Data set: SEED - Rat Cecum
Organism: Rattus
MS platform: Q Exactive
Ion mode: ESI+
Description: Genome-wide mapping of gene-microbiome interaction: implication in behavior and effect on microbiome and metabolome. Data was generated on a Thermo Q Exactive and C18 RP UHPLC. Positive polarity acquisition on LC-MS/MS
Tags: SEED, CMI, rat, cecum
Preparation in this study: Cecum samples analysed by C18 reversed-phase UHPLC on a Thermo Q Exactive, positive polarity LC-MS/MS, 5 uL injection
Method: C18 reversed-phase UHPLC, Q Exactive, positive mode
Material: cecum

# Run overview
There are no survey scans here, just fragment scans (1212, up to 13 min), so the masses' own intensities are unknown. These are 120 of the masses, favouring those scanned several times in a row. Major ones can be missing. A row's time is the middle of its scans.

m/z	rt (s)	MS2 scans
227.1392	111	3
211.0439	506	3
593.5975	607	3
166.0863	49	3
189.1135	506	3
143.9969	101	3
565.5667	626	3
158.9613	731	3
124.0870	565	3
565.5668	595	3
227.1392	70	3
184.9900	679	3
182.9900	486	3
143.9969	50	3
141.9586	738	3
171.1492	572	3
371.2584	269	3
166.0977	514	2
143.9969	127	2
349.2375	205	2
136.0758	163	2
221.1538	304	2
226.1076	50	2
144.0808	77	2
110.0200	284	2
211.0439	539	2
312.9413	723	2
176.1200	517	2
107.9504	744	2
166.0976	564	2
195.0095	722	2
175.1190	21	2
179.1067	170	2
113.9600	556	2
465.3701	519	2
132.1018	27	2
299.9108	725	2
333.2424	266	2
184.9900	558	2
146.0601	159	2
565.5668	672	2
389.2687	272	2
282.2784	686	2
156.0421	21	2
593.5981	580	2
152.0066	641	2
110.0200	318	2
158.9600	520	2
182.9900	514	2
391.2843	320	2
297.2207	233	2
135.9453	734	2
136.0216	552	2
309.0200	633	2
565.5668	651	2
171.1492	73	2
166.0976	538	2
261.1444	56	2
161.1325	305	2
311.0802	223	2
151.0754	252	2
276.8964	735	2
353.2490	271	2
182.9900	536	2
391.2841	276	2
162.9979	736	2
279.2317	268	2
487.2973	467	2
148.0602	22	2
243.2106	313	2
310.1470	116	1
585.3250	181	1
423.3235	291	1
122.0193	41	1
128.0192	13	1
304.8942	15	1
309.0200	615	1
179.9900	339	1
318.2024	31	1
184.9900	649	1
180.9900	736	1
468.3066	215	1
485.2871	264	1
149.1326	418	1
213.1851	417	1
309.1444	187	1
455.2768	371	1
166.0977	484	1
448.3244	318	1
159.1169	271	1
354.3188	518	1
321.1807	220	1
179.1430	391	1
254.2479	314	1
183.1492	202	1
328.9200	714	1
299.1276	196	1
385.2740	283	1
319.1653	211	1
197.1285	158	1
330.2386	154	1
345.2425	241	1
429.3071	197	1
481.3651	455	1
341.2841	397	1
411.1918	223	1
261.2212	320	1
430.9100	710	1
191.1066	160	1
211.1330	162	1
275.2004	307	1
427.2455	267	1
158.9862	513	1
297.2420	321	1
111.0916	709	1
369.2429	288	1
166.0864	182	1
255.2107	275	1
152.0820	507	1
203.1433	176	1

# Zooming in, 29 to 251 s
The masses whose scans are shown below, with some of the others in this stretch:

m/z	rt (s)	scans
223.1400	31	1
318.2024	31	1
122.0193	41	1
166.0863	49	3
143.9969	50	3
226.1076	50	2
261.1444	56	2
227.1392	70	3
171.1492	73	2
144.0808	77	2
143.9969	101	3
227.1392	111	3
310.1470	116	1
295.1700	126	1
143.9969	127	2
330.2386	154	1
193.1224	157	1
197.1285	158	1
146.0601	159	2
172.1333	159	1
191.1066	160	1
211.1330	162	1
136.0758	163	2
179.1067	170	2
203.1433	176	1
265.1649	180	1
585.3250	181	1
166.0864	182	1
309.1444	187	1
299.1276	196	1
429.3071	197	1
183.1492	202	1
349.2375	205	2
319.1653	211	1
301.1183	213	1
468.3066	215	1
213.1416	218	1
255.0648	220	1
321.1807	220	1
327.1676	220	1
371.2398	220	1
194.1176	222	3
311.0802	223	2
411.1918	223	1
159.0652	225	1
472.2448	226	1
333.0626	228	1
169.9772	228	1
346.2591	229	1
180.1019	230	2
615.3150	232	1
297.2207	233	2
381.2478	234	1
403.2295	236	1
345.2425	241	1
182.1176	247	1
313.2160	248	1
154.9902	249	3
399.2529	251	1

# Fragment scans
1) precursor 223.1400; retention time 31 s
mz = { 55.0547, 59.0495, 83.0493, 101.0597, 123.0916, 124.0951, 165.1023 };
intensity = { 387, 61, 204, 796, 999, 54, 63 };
By mass alone: 101.0597 C5H9O2+, 83.0493 C5H7O+. Tentative formulas, best first: C7H19N4O4+ 0.32. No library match.

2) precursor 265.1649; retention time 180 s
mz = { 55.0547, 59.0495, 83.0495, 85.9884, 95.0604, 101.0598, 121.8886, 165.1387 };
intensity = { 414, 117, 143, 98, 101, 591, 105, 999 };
By mass alone: 165.1387 C10H17N2+, 101.0598 C5H9O2+, 95.0604 C5H7N2+, 59.0495 C3H7O+, 55.0547 C4H7+. No formula scored well. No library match.

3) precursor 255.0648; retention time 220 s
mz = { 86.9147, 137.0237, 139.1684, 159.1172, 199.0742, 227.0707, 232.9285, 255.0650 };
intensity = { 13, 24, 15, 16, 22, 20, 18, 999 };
Tentatively Daidzein, O=c1c(-c2ccc(O)cc2)coc2cc(O)ccc12 (C15H10O4, [M+H]+).

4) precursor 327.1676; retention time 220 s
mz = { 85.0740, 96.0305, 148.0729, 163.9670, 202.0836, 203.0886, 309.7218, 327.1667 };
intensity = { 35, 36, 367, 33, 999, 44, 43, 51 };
Ion formula probably C17H24N2NaO3+.
Peak assignments:
148.0729 = C7H11NNaO+
202.0836 = C10H13NNaO2+
327.1667 = C17H24N2NaO3+ precursor

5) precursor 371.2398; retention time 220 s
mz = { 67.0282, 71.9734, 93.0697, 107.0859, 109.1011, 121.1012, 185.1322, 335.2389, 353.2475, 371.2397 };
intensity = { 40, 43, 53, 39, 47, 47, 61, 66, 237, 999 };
By mass alone: 121.1012 C9H13+, 109.1011 C8H13+, 107.0859 C8H11+, 93.0697 C7H9+. No formula scored well. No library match.

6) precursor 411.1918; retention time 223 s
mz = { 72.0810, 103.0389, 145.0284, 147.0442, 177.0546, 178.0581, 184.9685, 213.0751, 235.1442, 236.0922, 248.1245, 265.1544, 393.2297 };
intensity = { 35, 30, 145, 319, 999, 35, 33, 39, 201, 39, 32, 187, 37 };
Likely COc1cc(C=CC(=O)NCCCCNC(=O)C=Cc2ccc(O)cc2)ccc1O (C23H26N2O5, [M+H]+). Class: Cinnamic acids and derivatives.
Peak assignments:
145.0284 = C9H5O2+
147.0442 = C9H7O2+ coumaroyl acylium
177.0546 = C10H9O3+ feruloyl acylium
235.1442 = C13H19N2O2+ (*NCCCCNC(=O)C=Cc1ccc(O)cc1)
265.1544 = C14H21N2O3+
Chance of each structure for C23H26N2O5 [M+H]+:
COc1cc(C=CC(=O)NCCCCNC(=O)C=Cc2ccc(O)cc2)ccc1O: 71%
Coumaroyl feruloylputrescine, COc1cc(C=CC(=O)N(CCCCN)C(=O)C=Cc2ccc(O)cc2)ccc1O: 4%
other: 25%

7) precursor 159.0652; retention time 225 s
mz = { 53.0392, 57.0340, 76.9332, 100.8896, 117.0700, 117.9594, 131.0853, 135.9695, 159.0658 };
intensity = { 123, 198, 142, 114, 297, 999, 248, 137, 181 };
Reads as inorganic or metal-containing ion. This scan alone may not settle the call.

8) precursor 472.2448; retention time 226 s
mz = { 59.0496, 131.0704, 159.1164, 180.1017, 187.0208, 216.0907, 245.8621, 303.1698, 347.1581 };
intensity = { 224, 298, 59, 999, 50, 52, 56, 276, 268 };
By mass alone: 159.1164 C12H15+, 131.0704 C6H11O3+, 59.0496 C3H7O+. No formula scored well. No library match.

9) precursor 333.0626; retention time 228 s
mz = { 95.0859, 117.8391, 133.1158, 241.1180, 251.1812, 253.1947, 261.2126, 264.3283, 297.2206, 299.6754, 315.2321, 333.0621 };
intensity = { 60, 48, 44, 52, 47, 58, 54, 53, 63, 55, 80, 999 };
The ion is C12H14N4NaO4S+. Another ion of the same compound would help confirm this.

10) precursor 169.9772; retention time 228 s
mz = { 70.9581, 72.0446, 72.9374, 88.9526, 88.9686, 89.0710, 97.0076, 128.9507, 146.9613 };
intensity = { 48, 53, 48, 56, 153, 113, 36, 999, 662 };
Reads as inorganic or metal-containing ion.

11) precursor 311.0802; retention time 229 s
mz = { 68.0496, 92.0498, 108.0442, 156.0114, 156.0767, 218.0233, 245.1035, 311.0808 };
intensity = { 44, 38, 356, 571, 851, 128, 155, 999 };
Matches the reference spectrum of Sulfadimethoxine. Formula C12H14N4O4S, ion [M+H]+, structure COc1cc(NS(=O)(=O)c2ccc(N)cc2)nc(OC)n1. Regioisomers cannot be ruled out by MS2. (Benzenoids / Benzene and substituted derivatives).
Peak assignments:
108.0442 = C6H6NO+
156.0114 = C6H6NO2S+ (*S(=O)(=O)c1ccc(N)cc1)
156.0767 = C6H10N3O2+ (*Nc1cc(OC)nc(OC)n1)
218.0233 = C6H8N3O4S+ (*S(=O)(=O)Nc1cc(OC)nc(OC)n1)
245.1035 = C12H13N4O2+ (H2O2S lost)
311.0808 = C12H15N4O4S+ precursor

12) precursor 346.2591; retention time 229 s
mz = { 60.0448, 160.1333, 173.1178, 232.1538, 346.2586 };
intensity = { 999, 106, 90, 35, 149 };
Ion formula probably C18H36NO5+. This scan alone may not settle the call.
Peak assignments:
60.0448 = C2H6NO+
160.1333 = C8H18NO2+
173.1178 = C9H17O3+
346.2586 = C18H36NO5+ precursor

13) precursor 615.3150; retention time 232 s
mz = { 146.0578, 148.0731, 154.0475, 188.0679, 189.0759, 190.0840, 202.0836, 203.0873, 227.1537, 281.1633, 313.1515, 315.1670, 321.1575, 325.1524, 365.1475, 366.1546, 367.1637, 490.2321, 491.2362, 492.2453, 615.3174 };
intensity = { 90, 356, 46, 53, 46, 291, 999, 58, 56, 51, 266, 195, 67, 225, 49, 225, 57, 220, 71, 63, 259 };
Tentatively Urobilinogen, CCC1=C(C)C(Cc2[nH]c(Cc3[nH]c(CC4NC(=O)C(C)=C4CC)c(C)c3CCC(=O)O)c(CCC(=O)O)c2C)NC1=O (C33H44N4O6, [M+Na]+). Class: Tetrapyrroles and derivatives.
Peak assignments:
146.0578 = C7H9NNaO+
148.0731 = C7H11NNaO+
154.0475 = C5H9NNaO3+
188.0679 = C9H11NNaO2+
189.0759 = C8H13O5+
190.0840 = C9H13NNaO2+
202.0836 = C10H13NNaO2+
227.1537 = C15H19N2+
281.1633 = C16H22N2NaO+
321.1575 = C18H22N2NaO2+
325.1524 = C17H22N2NaO3+
365.1475 = C19H22N2NaO4+
367.1637 = C19H24N2NaO4+
490.2321 = C26H33N3NaO5+
615.3174 = C33H44N4NaO6+ precursor
Chance of each structure for C33H44N4O6 [M+Na]+:
Urobilinogen, CCC1=C(C)C(Cc2[nH]c(Cc3[nH]c(CC4NC(=O)C(C)=C4CC)c(C)c3CCC(=O)O)c(CCC(=O)O)c2C)NC1=O: 69%
CCC1=C(C)C(Cc2[nH]c(Cc3[nH]c(CC4NC(=O)C(CC)=C4C)c(C)c3CCC(=O)O)c(CCC(=O)O)c2C)NC1=O: 8%
other: 23%

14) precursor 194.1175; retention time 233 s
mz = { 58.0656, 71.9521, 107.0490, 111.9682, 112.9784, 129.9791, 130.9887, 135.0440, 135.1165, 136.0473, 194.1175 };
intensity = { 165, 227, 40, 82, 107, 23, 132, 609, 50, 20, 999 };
C11H16NO2+; most likely C11H16NO2 as [M]+. No structure assigned.
Peak assignments:
58.0656 = C3H8N+
107.0490 = C7H7O+ (C4H9NO lost)
135.0440 = C8H7O2+ (C3H9N lost)
135.1165 = C10H15+ (CHNO2 lost)
194.1175 = C11H16NO2+ precursor
Chance of each structure for C11H16NO2 [M]+:
(4-carboxyphenyl)methyl-trimethylazanium, C[N+](C)(C)Cc1ccc(C(=O)O)cc1: 48%
(3-carboxyphenyl)methyl-trimethylazanium, C[N+](C)(C)Cc1cccc(C(=O)O)c1: 3%
other: 49%

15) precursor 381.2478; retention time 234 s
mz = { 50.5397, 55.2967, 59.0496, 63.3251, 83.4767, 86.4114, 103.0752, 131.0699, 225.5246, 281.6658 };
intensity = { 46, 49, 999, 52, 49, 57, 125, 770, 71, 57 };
C18H37O8+; most likely C18H36O8 as [M+H]+. No structure assigned. Class: Organooxygen compounds.
Peak assignments:
59.0496 = C3H7O+
103.0752 = C5H11O2+
131.0699 = C6H11O3+
Chance of each structure for C18H36O8 [M+H]+:
CC(O)COC(C)COC(C)COC(C)COC(C)COC(C)C(=O)O (in silico): 18%
CC(O)COC(C)COC(C)COC(C)C(=O)OC(C)COC(C)CO: 5%
CC(O)COC(C)COC(C)COC(C)COC(C)COCCC(=O)O: 3%
other: 74%

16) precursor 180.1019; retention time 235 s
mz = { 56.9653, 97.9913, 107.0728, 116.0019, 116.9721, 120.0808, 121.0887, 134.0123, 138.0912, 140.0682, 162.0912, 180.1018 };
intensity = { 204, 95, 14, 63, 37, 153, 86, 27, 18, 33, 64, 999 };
The ion is C10H14NO2+.

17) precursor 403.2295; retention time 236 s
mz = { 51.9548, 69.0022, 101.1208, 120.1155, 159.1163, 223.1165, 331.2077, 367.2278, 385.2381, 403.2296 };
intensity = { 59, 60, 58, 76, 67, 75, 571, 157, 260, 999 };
Appears at about the same time as scan 15, and together they fit one molecule, C18H36O8, as [M+H]+ there and [M+Na]+ here. So this ion is probably C18H36NaO8+.

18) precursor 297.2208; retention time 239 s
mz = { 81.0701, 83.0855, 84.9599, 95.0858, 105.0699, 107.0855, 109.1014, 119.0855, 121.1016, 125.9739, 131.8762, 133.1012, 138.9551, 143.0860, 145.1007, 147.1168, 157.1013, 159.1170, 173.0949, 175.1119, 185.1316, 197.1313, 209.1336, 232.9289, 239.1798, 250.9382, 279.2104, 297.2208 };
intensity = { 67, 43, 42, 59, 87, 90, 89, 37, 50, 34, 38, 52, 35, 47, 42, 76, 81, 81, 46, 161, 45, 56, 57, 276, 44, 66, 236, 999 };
The ion is C21H29O+.
Peak assignments:
81.0701 = C6H9+
83.0855 = C6H11+
95.0858 = C7H11+
105.0699 = C8H9+
107.0855 = C8H11+
109.1014 = C8H13+
119.0855 = C9H11+
121.1016 = C9H13+
133.1012 = C10H13+
143.0860 = C11H11+
145.1007 = C11H13+
147.1168 = C11H15+
157.1013 = C12H13+
159.1170 = C12H15+
175.1119 = C12H15O+
185.1316 = C14H17+
209.1336 = C16H17+ (C5H12O lost)
239.1798 = C18H23+ (C3H6O lost)
279.2104 = C21H27+ (H2O lost)
297.2208 = C21H29O+ precursor
Chance of each structure:
Alfaxalone, CC(=O)C1CCC2C3CCC4CC(O)CCC4(C)C3C(=O)CC12C as [M+H-2H2O]+: 26%
CC(O)C1CCC2C3=CC=C4CC(O)CC(O)C4(C)C3CCC21C as [M+H-2H2O]+: 18%
CC(O)C1=CCC2C3CC=C4C(O)C(O)CCC4(C)C3CCC12C as [M+H-2H2O]+: 9%
16-Dehydropregnenolone, CC(=O)C1=CCC2C3CC=C4CC(O)CCC4(C)C3CCC12C as [M+H-H2O]+: 8%
CC(=O)C1CCC2C3=CC=C4C=CCCC4(C)C3CCC12C as [M+H]+: 6%
other: 33%

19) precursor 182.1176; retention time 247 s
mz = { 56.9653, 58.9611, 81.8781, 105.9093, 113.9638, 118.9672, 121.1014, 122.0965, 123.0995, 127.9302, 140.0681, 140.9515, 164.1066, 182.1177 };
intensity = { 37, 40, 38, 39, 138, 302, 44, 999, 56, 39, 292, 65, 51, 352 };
C10H16NO2+; most likely C10H15NO2 as [M+H]+. No structure assigned. This scan alone may not settle the call.
Peak assignments:
121.1014 = C9H13+ (CH3NO2 lost)
122.0965 = C8H12N+ (C2H4O2 lost)
164.1066 = C10H14NO+ (H2O lost)
182.1177 = C10H16NO2+ precursor

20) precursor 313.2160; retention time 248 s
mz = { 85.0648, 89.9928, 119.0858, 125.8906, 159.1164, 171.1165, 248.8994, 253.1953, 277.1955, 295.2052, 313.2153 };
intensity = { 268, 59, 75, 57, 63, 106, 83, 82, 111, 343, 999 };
Tentatively 6beta-hydroxyprogesterone, CC(=O)C1CCC2C3CC(O)C4=CC(=O)CCC4(C)C3CCC12C (C21H30O3, [M+H-H2O]+). Class: Steroids and steroid derivatives.
Peak assignments:
85.0648 = C5H9O+
119.0858 = C9H11+
159.1164 = C12H15+
171.1165 = C13H15+
253.1953 = C19H25+ (C2H4O2 lost)
277.1955 = C21H25+ (2 H2O lost)
295.2052 = C21H27O+ (H2O lost)
313.2153 = C21H29O2+ precursor
Chance of each structure:
6beta-hydroxyprogesterone, CC(=O)C1CCC2C3CC(O)C4=CC(=O)CCC4(C)C3CCC12C as [M+H-H2O]+: 54%
dydrogesterone, CC(=O)C1CCC2C3C=CC4=CC(=O)CCC4(C)C3CCC12C as [M+H]+: 11%
other: 35%

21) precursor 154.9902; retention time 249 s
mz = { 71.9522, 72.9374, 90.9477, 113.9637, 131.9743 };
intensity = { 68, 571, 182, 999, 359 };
Reads as inorganic or metal-containing ion.

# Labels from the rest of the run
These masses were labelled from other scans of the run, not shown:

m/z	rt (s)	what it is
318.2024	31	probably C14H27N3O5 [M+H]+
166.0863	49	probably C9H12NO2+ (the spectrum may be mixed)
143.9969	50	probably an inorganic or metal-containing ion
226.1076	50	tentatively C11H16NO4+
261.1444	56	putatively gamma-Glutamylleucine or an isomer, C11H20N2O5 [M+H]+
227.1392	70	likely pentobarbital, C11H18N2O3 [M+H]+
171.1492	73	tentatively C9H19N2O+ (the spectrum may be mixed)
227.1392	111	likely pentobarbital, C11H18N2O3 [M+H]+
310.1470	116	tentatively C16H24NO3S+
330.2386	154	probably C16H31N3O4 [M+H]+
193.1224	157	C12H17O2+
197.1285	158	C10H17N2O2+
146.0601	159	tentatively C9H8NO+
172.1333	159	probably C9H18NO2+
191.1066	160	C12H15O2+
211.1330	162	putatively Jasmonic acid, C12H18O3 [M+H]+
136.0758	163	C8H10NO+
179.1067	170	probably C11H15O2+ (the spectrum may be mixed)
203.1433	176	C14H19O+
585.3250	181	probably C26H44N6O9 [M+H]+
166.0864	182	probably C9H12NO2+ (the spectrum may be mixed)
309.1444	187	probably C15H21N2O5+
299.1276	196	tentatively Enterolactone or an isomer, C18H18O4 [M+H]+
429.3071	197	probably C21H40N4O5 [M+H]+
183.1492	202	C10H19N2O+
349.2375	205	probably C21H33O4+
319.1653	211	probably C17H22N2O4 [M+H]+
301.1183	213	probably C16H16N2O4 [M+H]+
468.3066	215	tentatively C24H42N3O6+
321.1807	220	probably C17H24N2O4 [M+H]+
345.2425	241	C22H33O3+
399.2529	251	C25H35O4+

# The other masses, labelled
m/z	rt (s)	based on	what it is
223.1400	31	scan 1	unknown
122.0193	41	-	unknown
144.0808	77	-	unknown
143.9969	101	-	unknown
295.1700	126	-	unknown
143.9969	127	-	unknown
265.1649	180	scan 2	unknown
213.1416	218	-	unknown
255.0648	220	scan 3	tentatively Daidzein, C15H10O4 [M+H]+
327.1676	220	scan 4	tentatively C17H24N2NaO3+
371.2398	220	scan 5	unknown
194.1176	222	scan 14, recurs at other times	probably C11H16NO2 [M]+ (perhaps background, or a peak's tail)
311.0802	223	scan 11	putatively Sulfadimethoxine, C12H14N4O4S [M+H]+, often an added standard
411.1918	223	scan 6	likely COc1cc(C=CC(=O)NCCCCNC(=O)C=Cc2ccc(O)cc2)ccc1O, C23H26N2O5 [M+H]+
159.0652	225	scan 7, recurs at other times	probably an inorganic or metal-containing ion (perhaps background, or a peak's tail)
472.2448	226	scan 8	unknown
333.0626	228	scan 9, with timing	probably [M+Na]+ of the molecule that gives 311.0802 (putatively Sulfadimethoxine), often an added standard
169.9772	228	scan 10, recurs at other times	probably an inorganic or metal-containing ion (perhaps background, or a peak's tail)
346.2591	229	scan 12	tentatively C18H36NO5+
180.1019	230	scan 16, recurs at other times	probably C10H14NO2+ (perhaps background, or a peak's tail)
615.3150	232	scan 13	tentatively Urobilinogen, C33H44N4O6 [M+Na]+
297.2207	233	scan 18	C21H29O+
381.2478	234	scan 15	probably C18H36O8 [M+H]+
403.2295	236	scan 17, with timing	probably [M+Na]+ of the molecule that gives 381.2478 (C18H36O8)
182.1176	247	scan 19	probably C10H15NO2 [M+H]+
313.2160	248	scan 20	tentatively 6beta-hydroxyprogesterone, C21H30O3 [M+H-H2O]+
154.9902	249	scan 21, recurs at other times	probably an inorganic or metal-containing ion (perhaps background, or a peak's tail)

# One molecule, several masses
- At 223 s, 2 masses probably come from one molecule, putatively Sulfadimethoxine (C12H14N4O4S), often an added standard: 311.0802 [M+H]+ and 333.0626 [M+Na]+.
- At 234 s, 2 masses probably come from one molecule, C18H36O8: 381.2478 [M+H]+ and 403.2295 [M+Na]+.